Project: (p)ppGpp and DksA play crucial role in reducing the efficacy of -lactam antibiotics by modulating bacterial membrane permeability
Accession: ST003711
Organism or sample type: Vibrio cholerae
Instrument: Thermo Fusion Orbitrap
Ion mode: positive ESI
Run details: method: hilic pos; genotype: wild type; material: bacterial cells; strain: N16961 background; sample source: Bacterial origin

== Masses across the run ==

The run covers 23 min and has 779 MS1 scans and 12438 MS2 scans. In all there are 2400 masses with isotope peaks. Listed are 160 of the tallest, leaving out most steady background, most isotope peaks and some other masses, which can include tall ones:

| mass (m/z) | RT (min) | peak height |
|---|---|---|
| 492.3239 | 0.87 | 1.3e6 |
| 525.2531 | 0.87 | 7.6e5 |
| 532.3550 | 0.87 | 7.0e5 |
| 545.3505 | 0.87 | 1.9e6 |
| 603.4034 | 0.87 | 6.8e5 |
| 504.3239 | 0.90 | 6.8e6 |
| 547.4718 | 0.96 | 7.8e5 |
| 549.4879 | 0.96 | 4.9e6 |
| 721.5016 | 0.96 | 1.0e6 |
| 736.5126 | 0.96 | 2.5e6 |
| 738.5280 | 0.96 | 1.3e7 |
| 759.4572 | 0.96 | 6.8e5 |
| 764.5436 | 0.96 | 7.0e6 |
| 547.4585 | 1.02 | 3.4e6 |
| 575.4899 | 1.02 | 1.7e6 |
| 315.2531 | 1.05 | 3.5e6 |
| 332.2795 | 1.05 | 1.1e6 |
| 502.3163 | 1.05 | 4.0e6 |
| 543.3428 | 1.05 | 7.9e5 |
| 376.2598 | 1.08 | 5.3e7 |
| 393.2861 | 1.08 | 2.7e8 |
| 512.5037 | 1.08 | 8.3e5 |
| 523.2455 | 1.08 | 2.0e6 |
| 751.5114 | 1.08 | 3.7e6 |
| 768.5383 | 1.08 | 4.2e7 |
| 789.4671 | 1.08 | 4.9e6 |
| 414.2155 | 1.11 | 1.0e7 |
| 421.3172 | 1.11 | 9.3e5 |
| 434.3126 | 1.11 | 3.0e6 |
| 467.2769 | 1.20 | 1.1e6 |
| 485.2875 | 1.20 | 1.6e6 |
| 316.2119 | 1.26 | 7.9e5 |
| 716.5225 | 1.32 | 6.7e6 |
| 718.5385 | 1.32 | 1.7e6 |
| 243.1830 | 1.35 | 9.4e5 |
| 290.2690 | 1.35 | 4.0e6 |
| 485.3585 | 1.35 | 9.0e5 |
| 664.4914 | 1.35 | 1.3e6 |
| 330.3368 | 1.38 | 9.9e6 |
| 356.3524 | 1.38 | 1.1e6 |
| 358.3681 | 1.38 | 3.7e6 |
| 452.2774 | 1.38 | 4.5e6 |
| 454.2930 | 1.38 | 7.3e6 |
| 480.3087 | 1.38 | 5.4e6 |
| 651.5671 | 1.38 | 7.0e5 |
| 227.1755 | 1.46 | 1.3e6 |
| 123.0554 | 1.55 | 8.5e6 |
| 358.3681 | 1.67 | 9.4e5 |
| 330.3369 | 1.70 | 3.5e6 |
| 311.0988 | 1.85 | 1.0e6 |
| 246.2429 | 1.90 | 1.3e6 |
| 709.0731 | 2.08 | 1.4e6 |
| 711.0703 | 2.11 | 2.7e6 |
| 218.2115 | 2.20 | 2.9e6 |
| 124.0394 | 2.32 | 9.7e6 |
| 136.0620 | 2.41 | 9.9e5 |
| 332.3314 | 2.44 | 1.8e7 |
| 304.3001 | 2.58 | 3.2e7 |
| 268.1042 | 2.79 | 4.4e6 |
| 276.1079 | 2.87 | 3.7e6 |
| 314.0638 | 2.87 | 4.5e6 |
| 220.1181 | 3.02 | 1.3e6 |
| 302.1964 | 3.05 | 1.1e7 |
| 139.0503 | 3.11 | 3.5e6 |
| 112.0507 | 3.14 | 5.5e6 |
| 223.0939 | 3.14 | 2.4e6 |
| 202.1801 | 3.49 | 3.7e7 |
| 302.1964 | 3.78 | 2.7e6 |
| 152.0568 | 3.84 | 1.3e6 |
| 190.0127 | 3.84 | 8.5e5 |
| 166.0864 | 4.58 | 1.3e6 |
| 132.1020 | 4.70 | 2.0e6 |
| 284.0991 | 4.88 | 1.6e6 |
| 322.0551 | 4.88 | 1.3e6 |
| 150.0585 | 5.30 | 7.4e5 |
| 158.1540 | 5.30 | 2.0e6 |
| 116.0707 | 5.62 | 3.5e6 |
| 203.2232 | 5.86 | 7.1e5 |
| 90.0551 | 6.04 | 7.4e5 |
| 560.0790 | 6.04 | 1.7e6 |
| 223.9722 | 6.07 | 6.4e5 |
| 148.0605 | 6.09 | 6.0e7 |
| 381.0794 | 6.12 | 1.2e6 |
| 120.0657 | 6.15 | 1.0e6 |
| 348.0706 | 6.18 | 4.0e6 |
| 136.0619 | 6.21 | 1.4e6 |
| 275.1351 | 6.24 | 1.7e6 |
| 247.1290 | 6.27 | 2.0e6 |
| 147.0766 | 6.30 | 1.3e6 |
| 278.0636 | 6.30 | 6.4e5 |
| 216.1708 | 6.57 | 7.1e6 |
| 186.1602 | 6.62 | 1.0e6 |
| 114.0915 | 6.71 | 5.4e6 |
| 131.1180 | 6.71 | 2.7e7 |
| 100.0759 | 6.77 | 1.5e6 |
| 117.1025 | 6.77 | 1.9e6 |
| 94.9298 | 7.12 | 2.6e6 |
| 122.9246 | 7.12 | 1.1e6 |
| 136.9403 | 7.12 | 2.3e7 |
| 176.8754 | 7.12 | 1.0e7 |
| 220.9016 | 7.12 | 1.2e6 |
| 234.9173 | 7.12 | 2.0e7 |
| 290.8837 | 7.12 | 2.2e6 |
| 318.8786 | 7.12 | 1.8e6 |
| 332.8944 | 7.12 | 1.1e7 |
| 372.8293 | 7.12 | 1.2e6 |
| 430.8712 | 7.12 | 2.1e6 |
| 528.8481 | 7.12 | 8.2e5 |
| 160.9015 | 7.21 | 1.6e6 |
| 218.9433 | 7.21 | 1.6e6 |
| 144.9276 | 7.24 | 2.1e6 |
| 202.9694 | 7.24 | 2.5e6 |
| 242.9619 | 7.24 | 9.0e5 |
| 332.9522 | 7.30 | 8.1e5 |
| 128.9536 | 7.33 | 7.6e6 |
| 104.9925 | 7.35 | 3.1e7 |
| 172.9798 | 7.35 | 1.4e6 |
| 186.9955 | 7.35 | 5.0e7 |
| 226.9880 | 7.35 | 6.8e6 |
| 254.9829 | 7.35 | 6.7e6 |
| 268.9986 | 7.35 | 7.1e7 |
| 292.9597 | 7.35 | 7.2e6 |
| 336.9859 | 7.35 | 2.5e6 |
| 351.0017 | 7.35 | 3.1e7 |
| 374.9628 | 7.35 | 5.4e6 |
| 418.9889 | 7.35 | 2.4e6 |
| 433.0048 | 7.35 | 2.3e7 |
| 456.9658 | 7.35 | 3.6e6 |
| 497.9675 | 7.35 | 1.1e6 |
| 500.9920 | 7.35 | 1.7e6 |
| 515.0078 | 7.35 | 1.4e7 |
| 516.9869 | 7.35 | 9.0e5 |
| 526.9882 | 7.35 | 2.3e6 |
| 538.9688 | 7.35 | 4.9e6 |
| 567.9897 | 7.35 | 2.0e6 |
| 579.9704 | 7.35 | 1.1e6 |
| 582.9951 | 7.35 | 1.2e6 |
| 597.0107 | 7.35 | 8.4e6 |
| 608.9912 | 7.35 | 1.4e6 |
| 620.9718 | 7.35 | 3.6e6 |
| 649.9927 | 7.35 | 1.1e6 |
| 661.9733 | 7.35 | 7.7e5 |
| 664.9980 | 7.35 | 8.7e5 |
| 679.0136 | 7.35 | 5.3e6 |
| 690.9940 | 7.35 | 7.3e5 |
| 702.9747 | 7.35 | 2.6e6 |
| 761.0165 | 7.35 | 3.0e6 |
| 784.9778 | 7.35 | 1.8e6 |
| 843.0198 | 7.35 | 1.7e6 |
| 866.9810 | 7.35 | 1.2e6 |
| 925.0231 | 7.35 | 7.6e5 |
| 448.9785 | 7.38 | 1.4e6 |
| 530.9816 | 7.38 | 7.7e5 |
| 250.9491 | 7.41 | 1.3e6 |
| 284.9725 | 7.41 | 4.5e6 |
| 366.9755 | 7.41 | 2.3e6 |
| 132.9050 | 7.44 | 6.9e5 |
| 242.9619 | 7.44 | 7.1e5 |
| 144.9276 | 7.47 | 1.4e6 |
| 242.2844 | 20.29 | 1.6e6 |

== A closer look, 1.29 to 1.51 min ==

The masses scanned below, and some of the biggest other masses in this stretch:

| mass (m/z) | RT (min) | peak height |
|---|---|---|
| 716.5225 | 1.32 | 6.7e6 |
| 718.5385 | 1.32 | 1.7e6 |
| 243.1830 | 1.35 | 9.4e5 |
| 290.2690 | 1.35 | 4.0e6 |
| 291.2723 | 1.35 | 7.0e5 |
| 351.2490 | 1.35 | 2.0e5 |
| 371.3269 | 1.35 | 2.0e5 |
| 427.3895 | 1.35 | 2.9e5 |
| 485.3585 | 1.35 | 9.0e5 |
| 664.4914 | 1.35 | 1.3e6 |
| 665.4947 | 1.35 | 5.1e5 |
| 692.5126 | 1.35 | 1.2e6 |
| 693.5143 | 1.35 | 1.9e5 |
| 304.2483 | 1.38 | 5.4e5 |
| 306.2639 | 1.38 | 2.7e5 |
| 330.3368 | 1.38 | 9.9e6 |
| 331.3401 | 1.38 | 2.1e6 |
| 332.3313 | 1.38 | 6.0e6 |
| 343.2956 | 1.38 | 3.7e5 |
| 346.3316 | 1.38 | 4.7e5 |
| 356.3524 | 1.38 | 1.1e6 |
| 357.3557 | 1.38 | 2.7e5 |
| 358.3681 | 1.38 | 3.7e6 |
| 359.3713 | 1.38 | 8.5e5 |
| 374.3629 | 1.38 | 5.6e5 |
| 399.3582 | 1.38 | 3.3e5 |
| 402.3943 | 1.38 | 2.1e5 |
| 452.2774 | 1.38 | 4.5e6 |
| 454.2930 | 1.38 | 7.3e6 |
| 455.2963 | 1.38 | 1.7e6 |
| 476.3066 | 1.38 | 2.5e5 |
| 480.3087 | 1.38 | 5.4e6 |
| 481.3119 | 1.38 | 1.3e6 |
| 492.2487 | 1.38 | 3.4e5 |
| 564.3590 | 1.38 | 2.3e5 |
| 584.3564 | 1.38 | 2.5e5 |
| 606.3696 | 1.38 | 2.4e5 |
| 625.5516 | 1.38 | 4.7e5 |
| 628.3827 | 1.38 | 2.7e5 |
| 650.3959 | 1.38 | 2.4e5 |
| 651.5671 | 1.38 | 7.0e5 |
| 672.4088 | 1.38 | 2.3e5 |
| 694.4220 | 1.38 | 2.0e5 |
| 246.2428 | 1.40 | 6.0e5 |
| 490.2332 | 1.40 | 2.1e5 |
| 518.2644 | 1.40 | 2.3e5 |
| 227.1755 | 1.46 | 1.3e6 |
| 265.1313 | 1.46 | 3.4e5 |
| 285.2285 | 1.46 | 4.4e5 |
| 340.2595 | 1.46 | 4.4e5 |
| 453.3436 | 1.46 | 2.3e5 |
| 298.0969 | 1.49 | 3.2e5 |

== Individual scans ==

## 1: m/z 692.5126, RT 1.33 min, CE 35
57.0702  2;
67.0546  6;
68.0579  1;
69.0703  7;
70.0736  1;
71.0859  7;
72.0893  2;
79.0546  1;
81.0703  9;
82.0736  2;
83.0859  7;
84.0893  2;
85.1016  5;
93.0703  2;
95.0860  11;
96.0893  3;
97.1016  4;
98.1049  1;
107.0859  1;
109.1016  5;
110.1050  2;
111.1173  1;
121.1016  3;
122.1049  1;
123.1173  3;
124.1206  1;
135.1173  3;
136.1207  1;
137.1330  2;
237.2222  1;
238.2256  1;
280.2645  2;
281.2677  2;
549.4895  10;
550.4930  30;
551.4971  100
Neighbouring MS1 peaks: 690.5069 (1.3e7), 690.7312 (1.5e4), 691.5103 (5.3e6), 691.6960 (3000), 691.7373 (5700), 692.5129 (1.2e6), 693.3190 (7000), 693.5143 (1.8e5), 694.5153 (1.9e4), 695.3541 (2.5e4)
Fragments with one fitting formula: 109.1016 C8H13+, 95.0860 C7H11+, 83.0859 C6H11+, 81.0703 C6H9+, 71.0859 C5H11+, 69.0703 C5H9+, 67.0546 C5H7+.

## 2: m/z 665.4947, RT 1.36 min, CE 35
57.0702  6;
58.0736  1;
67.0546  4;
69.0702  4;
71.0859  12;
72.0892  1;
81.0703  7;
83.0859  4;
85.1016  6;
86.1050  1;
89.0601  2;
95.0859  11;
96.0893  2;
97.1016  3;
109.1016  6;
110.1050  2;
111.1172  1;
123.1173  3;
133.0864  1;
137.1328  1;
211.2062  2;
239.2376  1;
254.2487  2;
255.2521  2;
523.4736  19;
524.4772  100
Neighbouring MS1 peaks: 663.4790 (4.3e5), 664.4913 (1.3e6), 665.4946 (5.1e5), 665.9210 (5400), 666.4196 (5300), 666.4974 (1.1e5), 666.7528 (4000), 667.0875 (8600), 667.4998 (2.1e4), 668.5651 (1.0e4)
The ion is C35H71NO8P+. What was isolated is the M+1 isotope of that ion.

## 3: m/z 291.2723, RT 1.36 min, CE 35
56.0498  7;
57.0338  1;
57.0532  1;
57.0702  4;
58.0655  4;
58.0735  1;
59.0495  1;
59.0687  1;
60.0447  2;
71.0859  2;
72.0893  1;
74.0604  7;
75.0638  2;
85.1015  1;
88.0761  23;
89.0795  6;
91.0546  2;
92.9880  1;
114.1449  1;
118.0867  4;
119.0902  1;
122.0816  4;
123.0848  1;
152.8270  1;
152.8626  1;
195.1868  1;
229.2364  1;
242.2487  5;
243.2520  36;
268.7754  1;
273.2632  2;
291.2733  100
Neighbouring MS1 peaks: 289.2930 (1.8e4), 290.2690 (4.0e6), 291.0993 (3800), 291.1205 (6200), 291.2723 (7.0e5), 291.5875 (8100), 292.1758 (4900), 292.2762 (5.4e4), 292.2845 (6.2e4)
The ion is C16H36NO3+. Confidence 0.94. Class: Organonitrogen compounds. What was isolated is the M+1 isotope of that ion.

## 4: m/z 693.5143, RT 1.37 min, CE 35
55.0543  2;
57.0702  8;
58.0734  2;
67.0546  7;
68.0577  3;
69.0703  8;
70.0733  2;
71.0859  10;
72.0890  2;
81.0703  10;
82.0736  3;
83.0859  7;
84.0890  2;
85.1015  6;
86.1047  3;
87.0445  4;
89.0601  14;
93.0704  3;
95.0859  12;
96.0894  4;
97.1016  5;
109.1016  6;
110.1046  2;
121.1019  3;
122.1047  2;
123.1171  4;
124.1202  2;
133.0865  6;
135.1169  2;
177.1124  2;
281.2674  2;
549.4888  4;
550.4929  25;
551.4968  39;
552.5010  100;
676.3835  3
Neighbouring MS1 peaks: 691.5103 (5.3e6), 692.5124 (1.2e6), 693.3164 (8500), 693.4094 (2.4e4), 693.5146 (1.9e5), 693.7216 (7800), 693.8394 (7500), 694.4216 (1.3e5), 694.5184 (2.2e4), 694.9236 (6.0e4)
Fragments with one fitting formula: 133.0865 C6H13O3+, 109.1016 C8H13+, 95.0859 C7H11+, 89.0601 C4H9O2+, 85.1015 C6H13+, 83.0859 C6H11+, 81.0703 C6H9+, 71.0859 C5H11+, 69.0703 C5H9+, 67.0546 C5H7+, 57.0702 C4H9+.

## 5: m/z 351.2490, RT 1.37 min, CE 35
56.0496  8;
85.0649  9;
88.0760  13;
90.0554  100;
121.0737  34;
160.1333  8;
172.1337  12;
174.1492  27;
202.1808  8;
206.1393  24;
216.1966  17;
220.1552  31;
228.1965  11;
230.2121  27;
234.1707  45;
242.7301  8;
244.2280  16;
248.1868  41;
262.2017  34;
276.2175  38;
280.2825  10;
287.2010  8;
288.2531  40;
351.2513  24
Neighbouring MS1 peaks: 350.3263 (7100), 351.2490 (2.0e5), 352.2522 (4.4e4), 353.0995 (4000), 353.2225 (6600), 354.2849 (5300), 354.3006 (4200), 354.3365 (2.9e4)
Precursor loses C2H5NO2 to 276.2175. Candidate ion formulas, none certain: C16H35N2O6+ 0.58. Under C16H35N2O6+: peaks explained: 276.2175 C14H30NO4+, 262.2017 C13H28NO4+, 248.1868 C12H26NO4+, 244.2280 C14H30NO2+, 234.1707 C11H24NO4+, 230.2121 C13H28NO2+, 228.1965 C13H26NO2+, 220.1552 C10H22NO4+, 216.1966 C12H26NO2+, 206.1393 C9H20NO4+, 202.1808 C11H24NO2+, 174.1492 C9H20NO2+, 172.1337 C9H18NO2+, 160.1333 C8H18NO2+, 90.0554 C3H8NO2+, 88.0760 C4H10NO+, 85.0649 C5H9O+, 56.0496 C3H6N+.

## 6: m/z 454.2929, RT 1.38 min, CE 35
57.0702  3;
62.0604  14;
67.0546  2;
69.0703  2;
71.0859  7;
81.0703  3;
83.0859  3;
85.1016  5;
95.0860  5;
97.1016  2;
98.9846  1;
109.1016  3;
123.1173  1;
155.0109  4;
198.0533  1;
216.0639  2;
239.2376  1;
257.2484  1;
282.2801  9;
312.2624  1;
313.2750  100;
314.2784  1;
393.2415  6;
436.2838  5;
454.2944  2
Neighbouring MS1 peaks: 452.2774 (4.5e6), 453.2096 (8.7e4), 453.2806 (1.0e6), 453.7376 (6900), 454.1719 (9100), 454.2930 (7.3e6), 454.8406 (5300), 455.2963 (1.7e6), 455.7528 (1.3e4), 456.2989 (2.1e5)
[M+H]+ of LPE 16:0, C21H44NO7P (rule-based lipid annotation). Branching and the place of the chain on the backbone are not determined.
Assigned peaks: 62.0604: C2H8NO+ | 71.0859: C5H11+ | 85.1016: C6H13+ | 95.0860: C7H11+ | 155.0109: C3H8O5P+ | 282.2801: C18H36NO+ (loss of C3H9O6P) | 313.2750: C19H37O3+ (loss of C2H8NO4P) | 393.2415: C19H38O6P+ (loss of C2H7NO) | 436.2838: C21H43NO6P+ (loss of H2O) | 454.2944: precursor

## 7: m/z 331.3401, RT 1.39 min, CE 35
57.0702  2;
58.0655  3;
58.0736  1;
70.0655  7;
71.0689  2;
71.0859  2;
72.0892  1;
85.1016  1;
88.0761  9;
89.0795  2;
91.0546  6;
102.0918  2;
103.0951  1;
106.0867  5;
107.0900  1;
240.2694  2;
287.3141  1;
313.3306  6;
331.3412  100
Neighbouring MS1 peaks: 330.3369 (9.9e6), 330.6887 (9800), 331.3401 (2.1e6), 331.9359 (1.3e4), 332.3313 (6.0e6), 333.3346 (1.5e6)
The ion is C20H44NO2+. What was isolated is the M+1 isotope of that ion. Confidence 0.92.

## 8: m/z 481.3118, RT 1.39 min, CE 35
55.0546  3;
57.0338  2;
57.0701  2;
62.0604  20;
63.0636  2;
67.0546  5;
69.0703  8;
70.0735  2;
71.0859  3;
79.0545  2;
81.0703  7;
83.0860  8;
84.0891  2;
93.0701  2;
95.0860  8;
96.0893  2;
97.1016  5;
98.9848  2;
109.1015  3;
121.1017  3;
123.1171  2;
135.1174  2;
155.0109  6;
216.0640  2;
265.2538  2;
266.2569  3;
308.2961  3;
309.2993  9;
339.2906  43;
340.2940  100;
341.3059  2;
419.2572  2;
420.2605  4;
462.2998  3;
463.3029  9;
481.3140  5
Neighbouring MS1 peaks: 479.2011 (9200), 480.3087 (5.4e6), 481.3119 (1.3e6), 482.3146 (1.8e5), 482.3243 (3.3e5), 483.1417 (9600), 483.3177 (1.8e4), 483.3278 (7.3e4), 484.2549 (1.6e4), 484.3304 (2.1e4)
The ion is C23H47NO7P+. What was isolated is the M+1 isotope of that ion.

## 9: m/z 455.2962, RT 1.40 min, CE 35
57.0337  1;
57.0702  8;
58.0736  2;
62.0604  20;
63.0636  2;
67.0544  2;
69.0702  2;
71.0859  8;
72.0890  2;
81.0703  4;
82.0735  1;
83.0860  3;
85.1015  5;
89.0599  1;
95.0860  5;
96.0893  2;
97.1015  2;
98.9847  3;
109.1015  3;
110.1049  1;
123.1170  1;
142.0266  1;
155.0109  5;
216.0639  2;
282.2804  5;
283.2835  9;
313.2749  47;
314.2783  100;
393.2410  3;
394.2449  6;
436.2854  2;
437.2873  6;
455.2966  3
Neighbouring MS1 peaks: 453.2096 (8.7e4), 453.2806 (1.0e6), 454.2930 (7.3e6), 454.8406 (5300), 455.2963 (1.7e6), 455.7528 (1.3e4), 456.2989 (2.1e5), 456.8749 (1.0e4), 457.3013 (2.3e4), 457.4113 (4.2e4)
The ion is C21H45NO7P+. What was isolated is the M+1 isotope of that ion.

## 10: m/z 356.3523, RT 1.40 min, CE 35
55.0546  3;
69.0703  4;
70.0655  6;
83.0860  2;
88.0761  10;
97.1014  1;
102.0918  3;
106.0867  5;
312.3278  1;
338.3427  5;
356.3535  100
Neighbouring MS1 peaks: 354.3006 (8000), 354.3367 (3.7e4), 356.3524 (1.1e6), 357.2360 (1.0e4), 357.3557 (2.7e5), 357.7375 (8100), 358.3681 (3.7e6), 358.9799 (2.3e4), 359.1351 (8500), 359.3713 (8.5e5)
Likely n-oleyldiethanolamine, CCCCCCCCC=CCCCCCCCCN(CCO)CCO or a close isomer (C22H45NO2, [M+H]+). Confidence 0.72.
Assigned peaks: 55.0546: C4H7+ | 69.0703: C5H9+ | 70.0655: C4H8N+ | 83.0860: C6H11+ | 88.0761: C4H10NO+ | 97.1014: C7H13+ | 102.0918: C5H12NO+ | 106.0867: C4H12NO2+ | 312.3278: C20H42NO+ (loss of C2H4O) | 338.3427: C22H44NO+ (loss of H2O) | 356.3535: precursor

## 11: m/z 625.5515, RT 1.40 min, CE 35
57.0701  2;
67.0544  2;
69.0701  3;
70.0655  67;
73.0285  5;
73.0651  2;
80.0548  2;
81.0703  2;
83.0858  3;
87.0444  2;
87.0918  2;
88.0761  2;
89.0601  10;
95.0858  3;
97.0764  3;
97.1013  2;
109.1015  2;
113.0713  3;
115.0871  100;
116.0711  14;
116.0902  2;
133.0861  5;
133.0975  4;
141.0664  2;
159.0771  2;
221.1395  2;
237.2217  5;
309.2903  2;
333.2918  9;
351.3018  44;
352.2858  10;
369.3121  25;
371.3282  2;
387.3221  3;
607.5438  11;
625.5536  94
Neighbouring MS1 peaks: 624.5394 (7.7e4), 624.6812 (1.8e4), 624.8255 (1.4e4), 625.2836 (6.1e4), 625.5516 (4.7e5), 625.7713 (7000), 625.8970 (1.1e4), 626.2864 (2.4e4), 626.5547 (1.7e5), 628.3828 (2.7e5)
Tentatively CCCCCCCCCCCCCCCC(=O)OC(CCCCCCCCCCCCC)CC(=O)NC(CCCN)C(=O)O or a related isomer (C37H72N2O5, [M+H]+). Confidence 0.52. Class: Carboxylic acids and derivatives.
Structure candidates for C37H72N2O5 [M+H]+, most likely first: CCCCCCCCCCCCCCCC(=O)OC(CCCCCCCCCCCCC)CC(=O)NC(CCCN)C(=O)O (0.42) | CCCCCCCCCCCCCCCC(=O)OC(CCCCCCCC)CCCCCCC(=O)NC(CCCN)C(=O)O (0.04) | other (0.54)
Assigned peaks: 70.0655: C4H8N+ | 73.0285: C3H5O2+ | 115.0871: C5H11N2O+ | 116.0711: C5H10NO2+ | 133.0975: C5H13N2O2+ | 237.2217: C16H29O+ | 333.2918: C21H37N2O+ | 351.3018: C21H39N2O2+ | 352.2858: C21H38NO3+ | 369.3121: C21H41N2O3+ | 607.5438: C37H71N2O4+ (loss of H2O) | 625.5536: precursor

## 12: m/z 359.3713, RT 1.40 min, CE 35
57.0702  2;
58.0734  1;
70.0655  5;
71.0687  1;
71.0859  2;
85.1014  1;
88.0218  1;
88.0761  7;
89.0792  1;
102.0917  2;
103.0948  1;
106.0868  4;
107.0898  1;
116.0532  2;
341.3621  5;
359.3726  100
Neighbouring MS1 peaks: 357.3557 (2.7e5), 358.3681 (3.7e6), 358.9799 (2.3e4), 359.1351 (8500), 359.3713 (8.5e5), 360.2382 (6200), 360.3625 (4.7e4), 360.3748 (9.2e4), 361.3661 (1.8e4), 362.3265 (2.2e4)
The ion is C22H48NO2+. What was isolated is the M+1 isotope of that ion. Confidence 0.98.

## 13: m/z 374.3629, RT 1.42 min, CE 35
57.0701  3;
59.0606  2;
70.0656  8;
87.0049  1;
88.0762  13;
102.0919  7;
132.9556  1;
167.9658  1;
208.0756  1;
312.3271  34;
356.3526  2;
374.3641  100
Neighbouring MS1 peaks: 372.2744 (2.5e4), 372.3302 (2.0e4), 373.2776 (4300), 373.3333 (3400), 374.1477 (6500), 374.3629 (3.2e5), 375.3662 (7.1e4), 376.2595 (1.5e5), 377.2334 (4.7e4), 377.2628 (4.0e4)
Tentatively 2-[hexadecyl-[2-(2-hydroxyethoxy)ethyl]amino]ethanol, CCCCCCCCCCCCCCCCN(CCO)CCOCCO or a related isomer (C22H47NO3, [M+H]+). Confidence 0.61.
Assigned peaks: 57.0701: C4H9+ | 70.0656: C4H8N+ | 88.0762: C4H10NO+ | 102.0919: C5H12NO+ | 312.3271: C20H42NO+ (loss of C2H6O2) | 356.3526: C22H46NO2+ (loss of H2O) | 374.3641: precursor

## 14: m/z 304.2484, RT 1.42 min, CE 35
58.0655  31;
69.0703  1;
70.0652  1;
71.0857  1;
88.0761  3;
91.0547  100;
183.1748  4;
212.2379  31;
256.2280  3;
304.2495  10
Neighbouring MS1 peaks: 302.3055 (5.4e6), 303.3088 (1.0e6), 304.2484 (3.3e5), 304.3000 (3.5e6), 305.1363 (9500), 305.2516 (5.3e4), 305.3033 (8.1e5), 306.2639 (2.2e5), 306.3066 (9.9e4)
Candidate ion formulas, none certain: C16H34NO4+ 0.95. If right, neutral C16H33NO4, [M+H]+. Under C16H34NO4+: fragment formulas: 212.2379 C14H30N+, 91.0547 C7H7+, 58.0655 C3H8N+. The spectrum may be mixed.

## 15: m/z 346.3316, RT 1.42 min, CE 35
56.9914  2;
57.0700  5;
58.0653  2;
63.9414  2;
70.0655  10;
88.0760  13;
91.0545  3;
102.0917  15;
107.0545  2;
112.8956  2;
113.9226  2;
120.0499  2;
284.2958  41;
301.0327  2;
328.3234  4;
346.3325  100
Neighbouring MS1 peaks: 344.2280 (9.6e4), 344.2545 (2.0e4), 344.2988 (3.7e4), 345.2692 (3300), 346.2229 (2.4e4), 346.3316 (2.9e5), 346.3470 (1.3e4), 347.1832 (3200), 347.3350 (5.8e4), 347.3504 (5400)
Tentatively 2-[2-(2-hydroxyethoxy)ethyl-tetradecylamino]ethanol, CCCCCCCCCCCCCCN(CCO)CCOCCO or a related isomer (C20H43NO3, [M+H]+). Confidence 0.52.
Assigned peaks: 57.0700: C4H9+ | 58.0653: C3H8N+ | 70.0655: C4H8N+ | 88.0760: C4H10NO+ | 91.0545: C7H7+ | 102.0917: C5H12NO+ | 284.2958: C18H38NO+ (loss of C2H6O2) | 328.3234: C20H42NO2+ (loss of H2O) | 346.3325: precursor

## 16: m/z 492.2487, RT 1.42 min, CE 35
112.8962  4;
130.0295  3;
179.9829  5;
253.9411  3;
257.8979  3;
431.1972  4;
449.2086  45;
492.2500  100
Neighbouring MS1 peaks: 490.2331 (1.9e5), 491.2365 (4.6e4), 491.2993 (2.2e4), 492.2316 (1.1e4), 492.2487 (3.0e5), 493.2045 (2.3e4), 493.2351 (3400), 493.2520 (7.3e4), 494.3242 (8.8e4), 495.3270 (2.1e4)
Comes out with scan 6, and the two masses fit one molecule, C21H44NO7P, as [M+H]+ there and [M+K]+ here. A weak lead: LPE 16:0, C21H44NO7P, [M+K]+. This ion alone may not settle the call. Confidence 0.69.
Assigned peaks: 179.9829: C2H8KNO4P+ | 431.1972: C19H37KO6P+ (loss of C2H7NO) | 449.2086: C19H39KO7P+ (loss of C2H5N) | 492.2500: precursor

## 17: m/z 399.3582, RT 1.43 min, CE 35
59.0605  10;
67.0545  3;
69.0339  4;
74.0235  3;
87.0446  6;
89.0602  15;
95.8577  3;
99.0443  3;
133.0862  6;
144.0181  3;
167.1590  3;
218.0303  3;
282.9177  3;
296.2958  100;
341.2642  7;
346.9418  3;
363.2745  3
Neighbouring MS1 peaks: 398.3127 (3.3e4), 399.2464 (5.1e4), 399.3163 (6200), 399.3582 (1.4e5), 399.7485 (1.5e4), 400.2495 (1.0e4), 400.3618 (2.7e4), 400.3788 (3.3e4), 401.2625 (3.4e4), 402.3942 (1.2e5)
Likely pendecamaine, CCCCCCCCCCCCCCCC(=O)NCCC[N+](C)(C)CC(=O)[O-] or a close isomer (C23H46N2O3, [M+H]+). Confidence 0.76. Class: Carboxylic acids and derivatives.
Assigned peaks: 59.0605: C2H7N2+ | 69.0339: C4H5O+ | 87.0446: C4H7O2+ | 296.2958: C19H38NO+ (loss of C4H9NO2)

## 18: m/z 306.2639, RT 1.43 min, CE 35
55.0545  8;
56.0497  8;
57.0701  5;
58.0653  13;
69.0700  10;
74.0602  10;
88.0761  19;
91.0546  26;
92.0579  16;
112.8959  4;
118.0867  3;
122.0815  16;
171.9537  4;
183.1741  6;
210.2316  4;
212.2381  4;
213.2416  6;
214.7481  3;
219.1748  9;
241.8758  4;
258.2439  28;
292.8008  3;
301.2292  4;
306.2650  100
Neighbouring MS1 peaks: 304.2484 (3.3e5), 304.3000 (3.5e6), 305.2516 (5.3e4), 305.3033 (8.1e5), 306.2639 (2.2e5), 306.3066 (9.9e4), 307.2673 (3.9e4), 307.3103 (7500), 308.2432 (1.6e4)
Likely formula C16H35NO4 ([M+H]+, ion C16H36NO4+). A better scan would help confirm this. Confidence 0.71.
Structure candidates for C16H35NO4 [M+H]+, most likely first: [O-][N+](CCO)(CCO)CCCCCCCCCCCCO (in silico) (0.08) | 2-hydroxy-N,N-bis(2-hydroxyethyl)dodecan-1-amine oxide, CCCCCCCCCCC(O)C[N+]([O-])(CCO)CCO (0.07) | other (0.85)
Assigned peaks: 55.0545: C4H7+ | 56.0497: C3H6N+ | 57.0701: C4H9+ | 58.0653: C3H8N+ | 69.0700: C5H9+ | 74.0602: C3H8NO+ | 88.0761: C4H10NO+ | 91.0546: C7H7+ | 118.0867: C5H12NO2+ (loss of C11H24O2) | 122.0815: C4H12NO3+ (loss of C12H24O) | 212.2381: C14H30N+ (loss of C2H6O4) | 258.2439: C15H32NO2+ (loss of CH4O2) | 306.2650: precursor

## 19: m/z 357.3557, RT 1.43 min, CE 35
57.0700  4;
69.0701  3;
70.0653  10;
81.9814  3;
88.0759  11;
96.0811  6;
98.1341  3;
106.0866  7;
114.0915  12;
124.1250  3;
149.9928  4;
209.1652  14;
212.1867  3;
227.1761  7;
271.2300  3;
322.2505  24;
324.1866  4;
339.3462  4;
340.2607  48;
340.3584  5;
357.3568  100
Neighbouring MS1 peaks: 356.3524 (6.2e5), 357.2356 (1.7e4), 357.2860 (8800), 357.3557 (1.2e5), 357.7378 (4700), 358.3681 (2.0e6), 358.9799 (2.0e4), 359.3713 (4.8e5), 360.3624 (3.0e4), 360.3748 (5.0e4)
The ion is C22H46NO2+. What was isolated is the M+1 isotope of that ion.

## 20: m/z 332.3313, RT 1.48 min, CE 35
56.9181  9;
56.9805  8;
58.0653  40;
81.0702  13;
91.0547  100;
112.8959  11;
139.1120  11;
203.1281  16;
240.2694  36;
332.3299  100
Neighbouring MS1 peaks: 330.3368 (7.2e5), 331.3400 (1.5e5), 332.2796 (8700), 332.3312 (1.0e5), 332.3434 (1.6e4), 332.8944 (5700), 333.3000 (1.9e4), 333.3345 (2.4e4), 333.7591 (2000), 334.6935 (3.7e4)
Candidate ion formulas, none certain: C23H42N+ 0.85. Under C23H42N+: fragment formulas: 240.2694 C16H34N+, 91.0547 C7H7+, 81.0702 C6H9+, 58.0653 C3H8N+.

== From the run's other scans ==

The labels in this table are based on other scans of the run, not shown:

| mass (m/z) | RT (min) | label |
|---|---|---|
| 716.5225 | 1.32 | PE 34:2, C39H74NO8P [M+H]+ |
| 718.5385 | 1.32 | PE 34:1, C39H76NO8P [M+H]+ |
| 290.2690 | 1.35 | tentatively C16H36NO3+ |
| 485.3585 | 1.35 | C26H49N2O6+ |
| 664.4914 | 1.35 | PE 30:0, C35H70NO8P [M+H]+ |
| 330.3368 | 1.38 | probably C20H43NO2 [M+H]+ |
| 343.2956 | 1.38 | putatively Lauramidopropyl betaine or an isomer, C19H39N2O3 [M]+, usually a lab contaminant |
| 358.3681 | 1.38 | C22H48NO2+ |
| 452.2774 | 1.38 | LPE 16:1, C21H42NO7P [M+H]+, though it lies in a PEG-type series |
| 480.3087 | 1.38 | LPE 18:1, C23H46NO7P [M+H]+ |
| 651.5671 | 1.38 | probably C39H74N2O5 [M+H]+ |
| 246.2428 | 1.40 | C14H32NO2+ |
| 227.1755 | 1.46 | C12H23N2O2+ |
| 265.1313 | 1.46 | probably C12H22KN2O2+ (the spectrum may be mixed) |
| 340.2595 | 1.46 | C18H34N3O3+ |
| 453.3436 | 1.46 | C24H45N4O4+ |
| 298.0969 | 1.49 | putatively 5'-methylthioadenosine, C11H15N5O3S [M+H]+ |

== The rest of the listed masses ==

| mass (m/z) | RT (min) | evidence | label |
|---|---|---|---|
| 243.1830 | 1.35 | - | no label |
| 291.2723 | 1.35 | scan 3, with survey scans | probably an isotope peak of 290.2690 |
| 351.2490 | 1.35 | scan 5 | no label |
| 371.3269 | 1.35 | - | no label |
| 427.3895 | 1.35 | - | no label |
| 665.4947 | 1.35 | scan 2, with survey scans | probably an isotope peak of 664.4914 |
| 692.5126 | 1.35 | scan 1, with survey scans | probably an isotope peak of 690.5070 |
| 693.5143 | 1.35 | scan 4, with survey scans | probably an isotope peak of 690.5070 |
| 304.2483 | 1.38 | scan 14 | no label |
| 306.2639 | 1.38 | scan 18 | probably C16H35NO4 [M+H]+ |
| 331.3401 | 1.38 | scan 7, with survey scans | probably an isotope peak of 330.3368 |
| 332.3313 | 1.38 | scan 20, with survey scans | probably an isotope peak of 330.3368 |
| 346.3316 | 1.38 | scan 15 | tentatively 2-[2-(2-hydroxyethoxy)ethyl-tetradecylamino]ethanol or an isomer, C20H43NO3 [M+H]+, usually a lab contaminant |
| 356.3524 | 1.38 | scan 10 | likely n-oleyldiethanolamine or an isomer, C22H45NO2 [M+H]+, usually a lab contaminant |
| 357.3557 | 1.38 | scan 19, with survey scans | probably an isotope peak of 356.3524 |
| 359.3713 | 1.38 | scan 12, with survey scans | probably an isotope peak of 358.3681 |
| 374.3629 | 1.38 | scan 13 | tentatively 2-[hexadecyl-[2-(2-hydroxyethoxy)ethyl]amino]ethanol or an isomer, C22H47NO3 [M+H]+, usually a lab contaminant |
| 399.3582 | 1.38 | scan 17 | likely pendecamaine or an isomer, C23H46N2O3 [M+H]+, usually a lab contaminant |
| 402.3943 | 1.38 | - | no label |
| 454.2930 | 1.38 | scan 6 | LPE 16:0, C21H44NO7P [M+H]+ |
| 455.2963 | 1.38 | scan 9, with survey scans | probably an isotope peak of 454.2930 |
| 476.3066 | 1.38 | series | probably an ethoxylated polymer, in a series with steps of C2H4O |
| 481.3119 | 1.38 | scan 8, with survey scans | probably an isotope peak of 480.3087 |
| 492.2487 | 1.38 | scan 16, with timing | probably [M+K]+ of the molecule that gives 454.2930 (LPE 16:0) |
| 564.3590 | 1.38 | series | probably an ethoxylated polymer, in a series with steps of C2H4O |
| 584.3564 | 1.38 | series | probably an ethoxylated polymer, in a series with steps of C2H4O |
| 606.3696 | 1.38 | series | probably an ethoxylated polymer, in a series with steps of C2H4O |
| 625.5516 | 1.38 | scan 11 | tentatively CCCCCCCCCCCCCCCC(=O)OC(CCCCCCCCCCCCC)CC(=O)NC(CCCN)C(=O)O or an isomer, C37H72N2O5 [M+H]+ |
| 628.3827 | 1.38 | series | probably an ethoxylated polymer, in a series with steps of C2H4O |
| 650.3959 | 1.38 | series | probably an ethoxylated polymer, in a series with steps of C2H4O |
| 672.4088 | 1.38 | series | probably an ethoxylated polymer, in a series with steps of C2H4O |
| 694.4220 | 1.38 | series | probably an ethoxylated polymer, in a series with steps of C2H4O |
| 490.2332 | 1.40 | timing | probably [M+K]+ of the molecule that gives 452.2774 (LPE 16:1), though it lies in a PEG-type series |
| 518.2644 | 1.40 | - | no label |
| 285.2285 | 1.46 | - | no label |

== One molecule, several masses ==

- At 1.38 min, 2 masses probably come from one molecule, LPE 16:0 (C21H44NO7P): 454.2930 [M+H]+ and 492.2487 [M+K]+.
- At 1.38 min, 2 masses probably come from one molecule, LPE 16:1 (C21H42NO7P), though it lies in a PEG-type series: 452.2774 [M+H]+ and 490.2332 [M+K]+.